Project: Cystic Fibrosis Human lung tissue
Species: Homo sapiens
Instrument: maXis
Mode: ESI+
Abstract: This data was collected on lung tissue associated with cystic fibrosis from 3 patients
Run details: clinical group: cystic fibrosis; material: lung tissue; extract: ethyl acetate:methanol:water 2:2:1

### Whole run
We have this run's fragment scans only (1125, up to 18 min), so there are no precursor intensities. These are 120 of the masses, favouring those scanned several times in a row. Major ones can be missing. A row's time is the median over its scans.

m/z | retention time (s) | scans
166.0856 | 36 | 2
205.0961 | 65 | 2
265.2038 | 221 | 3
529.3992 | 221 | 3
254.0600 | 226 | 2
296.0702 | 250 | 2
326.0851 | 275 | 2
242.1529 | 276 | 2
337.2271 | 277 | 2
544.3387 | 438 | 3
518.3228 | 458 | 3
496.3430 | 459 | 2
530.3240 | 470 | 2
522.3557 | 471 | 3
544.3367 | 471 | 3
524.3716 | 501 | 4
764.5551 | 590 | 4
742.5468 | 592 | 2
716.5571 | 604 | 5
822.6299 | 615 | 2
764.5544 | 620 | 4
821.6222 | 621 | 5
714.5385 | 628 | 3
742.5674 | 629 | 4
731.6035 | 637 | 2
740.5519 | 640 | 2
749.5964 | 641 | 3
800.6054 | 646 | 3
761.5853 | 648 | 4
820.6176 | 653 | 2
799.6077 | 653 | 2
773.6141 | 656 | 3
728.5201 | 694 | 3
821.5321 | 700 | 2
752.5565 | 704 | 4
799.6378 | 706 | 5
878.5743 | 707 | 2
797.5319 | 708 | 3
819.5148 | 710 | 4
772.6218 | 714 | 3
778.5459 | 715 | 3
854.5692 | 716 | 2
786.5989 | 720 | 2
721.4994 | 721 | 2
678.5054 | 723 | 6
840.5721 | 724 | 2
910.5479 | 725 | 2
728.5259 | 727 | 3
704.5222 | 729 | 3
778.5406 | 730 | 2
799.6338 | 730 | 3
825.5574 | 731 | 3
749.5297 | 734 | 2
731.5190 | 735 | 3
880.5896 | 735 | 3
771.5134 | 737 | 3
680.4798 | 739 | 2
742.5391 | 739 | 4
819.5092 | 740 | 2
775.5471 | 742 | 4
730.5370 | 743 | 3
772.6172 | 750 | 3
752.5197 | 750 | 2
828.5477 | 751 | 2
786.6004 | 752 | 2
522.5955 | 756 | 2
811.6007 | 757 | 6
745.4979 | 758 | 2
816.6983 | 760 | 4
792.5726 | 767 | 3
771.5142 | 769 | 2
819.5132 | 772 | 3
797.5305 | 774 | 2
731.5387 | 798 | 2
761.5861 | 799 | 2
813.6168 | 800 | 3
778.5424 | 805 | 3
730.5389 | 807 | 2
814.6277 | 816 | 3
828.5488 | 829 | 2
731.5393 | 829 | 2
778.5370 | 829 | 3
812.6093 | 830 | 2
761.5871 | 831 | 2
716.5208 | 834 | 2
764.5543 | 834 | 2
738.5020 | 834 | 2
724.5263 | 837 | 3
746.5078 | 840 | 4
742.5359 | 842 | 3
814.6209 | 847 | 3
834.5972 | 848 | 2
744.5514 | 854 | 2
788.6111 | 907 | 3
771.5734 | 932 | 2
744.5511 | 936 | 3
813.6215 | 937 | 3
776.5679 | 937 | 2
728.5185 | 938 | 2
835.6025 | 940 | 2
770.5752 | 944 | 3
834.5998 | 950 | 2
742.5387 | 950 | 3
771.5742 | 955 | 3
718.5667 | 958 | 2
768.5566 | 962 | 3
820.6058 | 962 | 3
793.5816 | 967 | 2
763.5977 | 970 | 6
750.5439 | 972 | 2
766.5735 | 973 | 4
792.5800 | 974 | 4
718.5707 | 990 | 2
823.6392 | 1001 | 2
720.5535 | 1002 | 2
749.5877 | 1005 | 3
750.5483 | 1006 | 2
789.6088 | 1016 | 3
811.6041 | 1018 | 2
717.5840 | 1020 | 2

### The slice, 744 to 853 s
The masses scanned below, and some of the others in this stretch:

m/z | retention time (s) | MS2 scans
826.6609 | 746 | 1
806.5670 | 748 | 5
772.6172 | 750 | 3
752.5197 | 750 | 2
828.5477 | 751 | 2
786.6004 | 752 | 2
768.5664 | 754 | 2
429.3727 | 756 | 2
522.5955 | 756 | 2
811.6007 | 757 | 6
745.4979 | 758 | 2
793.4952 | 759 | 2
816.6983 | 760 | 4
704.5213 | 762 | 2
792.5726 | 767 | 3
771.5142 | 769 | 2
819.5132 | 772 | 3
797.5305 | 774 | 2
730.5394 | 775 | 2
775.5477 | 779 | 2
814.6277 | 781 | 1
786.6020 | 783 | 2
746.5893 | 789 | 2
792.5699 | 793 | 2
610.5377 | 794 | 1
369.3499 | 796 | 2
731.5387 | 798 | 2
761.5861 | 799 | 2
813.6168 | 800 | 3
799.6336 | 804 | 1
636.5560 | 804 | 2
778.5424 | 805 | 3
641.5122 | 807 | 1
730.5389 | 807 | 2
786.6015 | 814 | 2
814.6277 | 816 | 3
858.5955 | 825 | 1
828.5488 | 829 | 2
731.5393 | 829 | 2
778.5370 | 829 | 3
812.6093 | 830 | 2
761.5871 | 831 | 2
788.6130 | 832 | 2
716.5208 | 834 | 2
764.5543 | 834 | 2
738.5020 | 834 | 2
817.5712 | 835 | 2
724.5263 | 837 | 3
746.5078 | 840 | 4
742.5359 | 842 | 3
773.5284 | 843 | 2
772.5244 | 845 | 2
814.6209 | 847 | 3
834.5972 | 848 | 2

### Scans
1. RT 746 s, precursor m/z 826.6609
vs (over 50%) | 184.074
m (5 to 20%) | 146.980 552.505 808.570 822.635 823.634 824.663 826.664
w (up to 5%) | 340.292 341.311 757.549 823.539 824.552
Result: Likely formula C48H92NO7P ([M+H]+, ion C48H93NO7P+). Estimated probability 0.79. Class: Glycerophospholipids. This scan alone may not settle the call.

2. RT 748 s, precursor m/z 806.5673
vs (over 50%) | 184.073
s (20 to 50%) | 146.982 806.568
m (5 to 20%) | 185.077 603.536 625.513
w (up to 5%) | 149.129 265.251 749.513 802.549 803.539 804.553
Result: Likely formula C46H80NO8P ([M+H]+, ion C46H81NO8P+). Estimated probability 0.89.
Fragment ions: 603.536: C39H71O4+; 806.568: C46H81NO8P+ (precursor)

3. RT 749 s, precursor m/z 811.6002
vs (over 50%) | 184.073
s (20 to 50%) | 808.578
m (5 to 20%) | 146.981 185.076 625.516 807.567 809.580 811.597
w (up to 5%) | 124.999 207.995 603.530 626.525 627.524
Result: Probably PC 38:4, C46H84NO8P, as [M+H]+. The selected precursor is its M+1 isotope peak. Estimated probability 0.78.

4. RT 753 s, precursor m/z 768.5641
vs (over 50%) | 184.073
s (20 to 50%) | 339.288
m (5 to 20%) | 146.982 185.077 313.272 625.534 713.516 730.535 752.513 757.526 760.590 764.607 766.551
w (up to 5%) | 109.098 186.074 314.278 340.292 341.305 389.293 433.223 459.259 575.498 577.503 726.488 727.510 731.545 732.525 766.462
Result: Best ion formula, uncertain: C40H81NO10P+. The selected precursor is its M+2 isotope peak. Estimated probability 0.83.

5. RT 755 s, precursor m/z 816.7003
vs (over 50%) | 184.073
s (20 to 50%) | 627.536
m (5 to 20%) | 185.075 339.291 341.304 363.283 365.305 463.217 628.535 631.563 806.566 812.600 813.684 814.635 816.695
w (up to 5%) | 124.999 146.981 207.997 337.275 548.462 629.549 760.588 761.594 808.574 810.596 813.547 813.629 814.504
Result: Tentatively the lipid SM 41:2;O2 (C46H91N2O6P, [M+NH4]+). Estimated probability 0.66.
Fragment ions: 341.304: C21H41O3+; 816.695: C46H95N3O6P+ (precursor)

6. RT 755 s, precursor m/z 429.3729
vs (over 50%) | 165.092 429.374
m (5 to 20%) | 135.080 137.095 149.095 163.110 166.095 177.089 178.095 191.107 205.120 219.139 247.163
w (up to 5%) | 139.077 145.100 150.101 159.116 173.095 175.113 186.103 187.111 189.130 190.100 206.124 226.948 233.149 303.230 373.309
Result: The ion is C29H49O2+. Estimated probability 0.96. Class: Prenol lipids.
Fragment ions: 135.080: C9H11O+; 137.095: C9H13O+; 139.077: C8H11O2+; 145.100: C11H13+; 149.095: C10H13O+; 159.116: C12H15+; 163.110: C11H15O+; 165.092: C10H13O2+; 173.095: C12H13O+; 175.113: C12H15O+; 187.111: C13H15O+; 191.107: C12H15O2+; 219.139: C14H19O2+; 303.230: C20H31O2+; 373.309: C25H41O2+ loss of C4H8; 429.374: C29H49O2+ (precursor)

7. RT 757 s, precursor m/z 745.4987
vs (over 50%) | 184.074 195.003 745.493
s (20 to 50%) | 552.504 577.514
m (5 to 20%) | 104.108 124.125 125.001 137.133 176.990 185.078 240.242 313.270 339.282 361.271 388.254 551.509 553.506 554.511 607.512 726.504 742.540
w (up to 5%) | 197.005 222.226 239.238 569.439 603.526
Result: No confident formula. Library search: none.

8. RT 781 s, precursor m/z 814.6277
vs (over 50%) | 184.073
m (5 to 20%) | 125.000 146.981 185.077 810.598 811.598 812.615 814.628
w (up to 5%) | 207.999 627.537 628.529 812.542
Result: Likely formula C46H88NO8P ([M+H]+, ion C46H89NO8P+). Estimated probability 0.94. Class: Glycerophospholipids.

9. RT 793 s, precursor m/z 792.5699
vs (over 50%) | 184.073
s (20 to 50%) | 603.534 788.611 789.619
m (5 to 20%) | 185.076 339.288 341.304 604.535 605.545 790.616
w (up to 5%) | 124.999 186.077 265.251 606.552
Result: Fragments are those of a phosphatidylglycerol (or its isomer BMP). Mass fits PG 36:2, C42H79O10P, as [M+NH4]+.
Fragment ions: 339.288: C21H39O3+; 341.304: C21H41O3+; 603.534: C39H71O4+

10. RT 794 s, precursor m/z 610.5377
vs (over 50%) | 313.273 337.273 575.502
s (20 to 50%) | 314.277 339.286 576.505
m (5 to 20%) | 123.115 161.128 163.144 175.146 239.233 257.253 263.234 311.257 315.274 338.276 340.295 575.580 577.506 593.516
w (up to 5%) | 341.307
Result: DG 16:0_18:2, C37H68O5, [M+NH4]+; diacylglycerol by its class-specific fragments.
Fragment ions: 311.257: C19H35O3+; 313.273: C19H37O3+; 337.273: C21H37O3+; 341.307: C21H41O3+; 575.502: C37H67O4+ loss of H2O + NH3; 593.516: C37H69O5+ loss of NH3

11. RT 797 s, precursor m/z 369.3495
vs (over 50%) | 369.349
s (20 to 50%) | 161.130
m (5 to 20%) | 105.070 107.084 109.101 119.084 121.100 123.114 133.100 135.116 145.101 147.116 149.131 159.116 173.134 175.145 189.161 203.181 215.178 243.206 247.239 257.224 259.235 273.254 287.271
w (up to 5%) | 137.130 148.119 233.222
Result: The ion is C27H45+. Estimated probability 0.98.
Fragment ions: 105.070: C8H9+; 109.101: C8H13+; 119.084: C9H11+; 121.100: C9H13+; 133.100: C10H13+; 135.116: C10H15+; 145.101: C11H13+; 147.116: C11H15+; 159.116: C12H15+; 173.134: C13H17+; 203.181: C15H23+; 215.178: C16H23+; 257.224: C19H29+; 287.271: C21H35+ loss of C6H10; 369.349: C27H45+ (precursor)

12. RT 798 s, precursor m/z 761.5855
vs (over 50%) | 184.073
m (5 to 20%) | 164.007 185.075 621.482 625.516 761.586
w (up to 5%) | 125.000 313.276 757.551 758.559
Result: Probably PC 34:1, C42H82NO8P, as [M+H]+. The selected precursor is its M+1 isotope peak. Estimated probability 0.72.

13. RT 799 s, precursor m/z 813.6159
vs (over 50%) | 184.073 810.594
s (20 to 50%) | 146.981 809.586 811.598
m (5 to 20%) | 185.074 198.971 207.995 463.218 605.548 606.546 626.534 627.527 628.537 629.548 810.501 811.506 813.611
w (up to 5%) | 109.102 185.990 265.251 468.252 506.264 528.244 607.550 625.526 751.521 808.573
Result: Best ion formula, uncertain: C46H87NO8P+. The selected precursor is its M+1 isotope peak.

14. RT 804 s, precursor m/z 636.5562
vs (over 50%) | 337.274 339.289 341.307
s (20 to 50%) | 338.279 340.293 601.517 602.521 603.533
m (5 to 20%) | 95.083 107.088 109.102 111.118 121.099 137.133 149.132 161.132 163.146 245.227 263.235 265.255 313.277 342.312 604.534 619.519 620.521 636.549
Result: [M+NH4]+ of DG 36:3, C39H70O5 (rule-based lipid annotation).
Fragment ions: 109.102: C8H13+; 137.133: C10H17+; 149.132: C11H17+; 161.132: C12H17+; 245.227: C18H29+; 265.255: C18H33O+; 337.274: C21H37O3+; 339.289: C21H39O3+; 341.307: C21H41O3+; 601.517: C39H69O4+ loss of H2O + NH3; 620.521: C38H70NO5+ loss of CH4; 636.549: C39H74NO5+ (precursor)

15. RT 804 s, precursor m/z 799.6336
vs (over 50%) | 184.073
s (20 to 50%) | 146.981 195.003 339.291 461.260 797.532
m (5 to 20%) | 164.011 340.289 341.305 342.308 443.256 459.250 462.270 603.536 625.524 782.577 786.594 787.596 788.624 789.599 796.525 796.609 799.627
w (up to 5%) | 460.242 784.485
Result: Best ion formula, uncertain: C45H88N2O7P+. Estimated probability 0.52.
Fragment ions: 164.011: C4H7NO4P+; 341.305: C21H41O3+; 443.256: C23H40O6P+; 459.250: C23H40O7P+; 625.524: C33H74N2O6P+; 799.627: C45H88N2O7P+ (precursor)

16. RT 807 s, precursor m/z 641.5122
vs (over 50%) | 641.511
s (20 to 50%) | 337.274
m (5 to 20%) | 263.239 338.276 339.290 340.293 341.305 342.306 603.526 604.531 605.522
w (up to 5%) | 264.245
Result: Elutes with scan 14, and together they fit one molecule, C39H70O5, as [M+NH4]+ there and [M+Na]+ here. The ion is then C39H70NaO5+.
Fragment ions: 263.239: C18H31O+; 341.305: C21H41O3+; 641.511: C39H70NaO5+ (precursor)

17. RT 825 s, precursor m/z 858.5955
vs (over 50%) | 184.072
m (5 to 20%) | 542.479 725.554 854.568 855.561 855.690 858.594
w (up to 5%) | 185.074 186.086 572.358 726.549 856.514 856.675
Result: Lipid: PC 42:8 (C50H84NO8P, [M+H]+).
Fragment ions: 542.479: C32H64NO5+; 858.594: C50H85NO8P+ (precursor)

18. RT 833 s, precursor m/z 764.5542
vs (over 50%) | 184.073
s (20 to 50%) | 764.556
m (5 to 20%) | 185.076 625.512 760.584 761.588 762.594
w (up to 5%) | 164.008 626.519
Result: Lipid: PC O-36:6 (C44H78NO7P, [M+H]+).

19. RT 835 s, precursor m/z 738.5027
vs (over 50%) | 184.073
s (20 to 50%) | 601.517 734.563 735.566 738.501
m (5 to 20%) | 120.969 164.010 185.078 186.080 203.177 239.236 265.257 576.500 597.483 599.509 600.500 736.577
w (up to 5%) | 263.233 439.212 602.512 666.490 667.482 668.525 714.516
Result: The ion is C39H74NNaO8P+. Another ion of the same compound would help confirm this. Estimated probability 0.98.
Fragment ions: 120.969: C2H2O4P+; 239.236: C16H31O+; 263.233: C16H32NaO+; 597.483: C37H66NaO4+; 601.517: C37H70NaO4+; 738.501: C39H74NNaO8P+ (precursor)

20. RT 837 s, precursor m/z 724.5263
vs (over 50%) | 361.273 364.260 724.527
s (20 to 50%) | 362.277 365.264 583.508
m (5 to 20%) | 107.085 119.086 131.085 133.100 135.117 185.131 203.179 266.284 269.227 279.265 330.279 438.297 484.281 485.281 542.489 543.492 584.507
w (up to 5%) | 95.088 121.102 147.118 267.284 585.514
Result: [M+H]+ of PE O-36:5, C41H74NO7P. Estimated probability 0.95.
Fragment ions: 107.085: C8H11+; 119.086: C9H11+; 121.102: C9H13+; 131.085: C10H11+; 135.117: C10H15+; 147.118: C11H15+; 203.179: C15H23+; 266.284: C18H36N+; 269.227: C20H29+; 330.279: C22H36NO+; 361.273: C23H37O3+; 364.260: C18H39NO4P+; 438.297: C21H45NO6P+; 484.281: C25H43NO6P+; 583.508: C39H67O3+; 584.507: C38H66NO3+; 724.527: C41H75NO7P+ (precursor)

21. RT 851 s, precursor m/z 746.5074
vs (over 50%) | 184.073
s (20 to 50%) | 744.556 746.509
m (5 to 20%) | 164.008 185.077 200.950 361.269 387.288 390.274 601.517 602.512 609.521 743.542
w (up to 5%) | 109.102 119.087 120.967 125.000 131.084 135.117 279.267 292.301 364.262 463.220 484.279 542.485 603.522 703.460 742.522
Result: This mass peaks at the same time as that of scan 20, and together they fit one molecule, C41H74NO7P, as [M+H]+ there and [M+Na]+ here. From this scan alone: Best ion formula, uncertain: C43H73NO7P+. This scan alone may not settle the call. Estimated probability 0.73.
Fragment ions: 119.087: C9H11+; 292.301: C20H38N+; 387.288: C25H39O3+; 390.274: C20H41NO4P+; 601.517: C39H69O4+; 602.512: C38H68NO4+; 746.509: C43H73NO7P+ (precursor)

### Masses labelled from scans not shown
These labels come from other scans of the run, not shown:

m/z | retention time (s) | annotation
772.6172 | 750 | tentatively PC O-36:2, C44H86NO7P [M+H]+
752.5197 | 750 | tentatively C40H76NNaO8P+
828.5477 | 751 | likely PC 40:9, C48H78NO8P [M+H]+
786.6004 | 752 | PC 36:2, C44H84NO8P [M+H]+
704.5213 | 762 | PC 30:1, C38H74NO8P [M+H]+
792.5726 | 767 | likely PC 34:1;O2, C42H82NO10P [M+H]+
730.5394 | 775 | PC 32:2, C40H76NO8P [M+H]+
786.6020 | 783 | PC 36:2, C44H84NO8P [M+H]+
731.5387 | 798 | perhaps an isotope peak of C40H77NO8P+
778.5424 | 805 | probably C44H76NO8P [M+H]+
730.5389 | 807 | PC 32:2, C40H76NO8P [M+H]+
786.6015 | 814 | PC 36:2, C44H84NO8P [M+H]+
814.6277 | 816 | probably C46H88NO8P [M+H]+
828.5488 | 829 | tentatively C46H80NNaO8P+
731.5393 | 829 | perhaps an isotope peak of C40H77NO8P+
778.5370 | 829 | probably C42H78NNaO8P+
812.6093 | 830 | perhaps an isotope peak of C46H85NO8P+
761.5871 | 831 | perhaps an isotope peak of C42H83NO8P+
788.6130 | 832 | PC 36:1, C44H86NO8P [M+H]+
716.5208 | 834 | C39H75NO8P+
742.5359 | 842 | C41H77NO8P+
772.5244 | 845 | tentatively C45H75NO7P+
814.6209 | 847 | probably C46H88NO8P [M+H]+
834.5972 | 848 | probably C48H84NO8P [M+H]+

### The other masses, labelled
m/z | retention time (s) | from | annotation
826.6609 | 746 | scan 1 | probably C48H92NO7P [M+H]+
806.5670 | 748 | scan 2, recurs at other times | probably C46H80NO8P [M+H]+ (perhaps background, or a peak's tail)
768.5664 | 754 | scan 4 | perhaps an isotope peak of C40H81NO10P+
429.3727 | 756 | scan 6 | C29H49O2+
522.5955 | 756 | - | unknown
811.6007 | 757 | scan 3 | perhaps an isotope peak of C46H85NO8P+
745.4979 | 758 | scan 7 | unknown
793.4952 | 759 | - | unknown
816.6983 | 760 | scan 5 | tentatively SM 41:2;O2, C46H91N2O6P [M+NH4]+
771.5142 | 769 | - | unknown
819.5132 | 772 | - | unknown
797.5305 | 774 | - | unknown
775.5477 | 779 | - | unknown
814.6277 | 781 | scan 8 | probably C46H88NO8P [M+H]+
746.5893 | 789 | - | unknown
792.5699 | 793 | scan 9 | PG 36:2 or its isomer BMP, C42H79O10P [M+NH4]+
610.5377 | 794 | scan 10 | DG 16:0_18:2, C37H68O5 [M+NH4]+
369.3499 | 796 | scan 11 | C27H45+
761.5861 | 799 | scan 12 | perhaps an isotope peak of C42H83NO8P+
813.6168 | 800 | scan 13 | perhaps an isotope peak of C46H87NO8P+
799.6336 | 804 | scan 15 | tentatively C45H88N2O7P+
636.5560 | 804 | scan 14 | DG 36:3, C39H70O5 [M+NH4]+
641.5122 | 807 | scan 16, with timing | probably [M+Na]+ of the molecule that gives 636.5560 (DG 36:3)
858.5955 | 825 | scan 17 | PC 42:8, C50H84NO8P [M+H]+
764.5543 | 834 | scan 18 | PC O-36:6, C44H78NO7P [M+H]+
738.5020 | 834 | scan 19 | probably C39H74NNaO8P+
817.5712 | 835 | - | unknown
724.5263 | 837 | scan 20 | PE O-36:5, C41H74NO7P [M+H]+
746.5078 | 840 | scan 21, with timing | tentatively C43H73NO7P+, though it may just be [M+Na]+ of the molecule that gives 724.5263 (PE O-36:5)
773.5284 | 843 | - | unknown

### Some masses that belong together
- At 804 s, 2 masses probably come from one molecule, DG 36:3 (C39H70O5): 636.5560 [M+NH4]+ and 641.5122 [M+Na]+.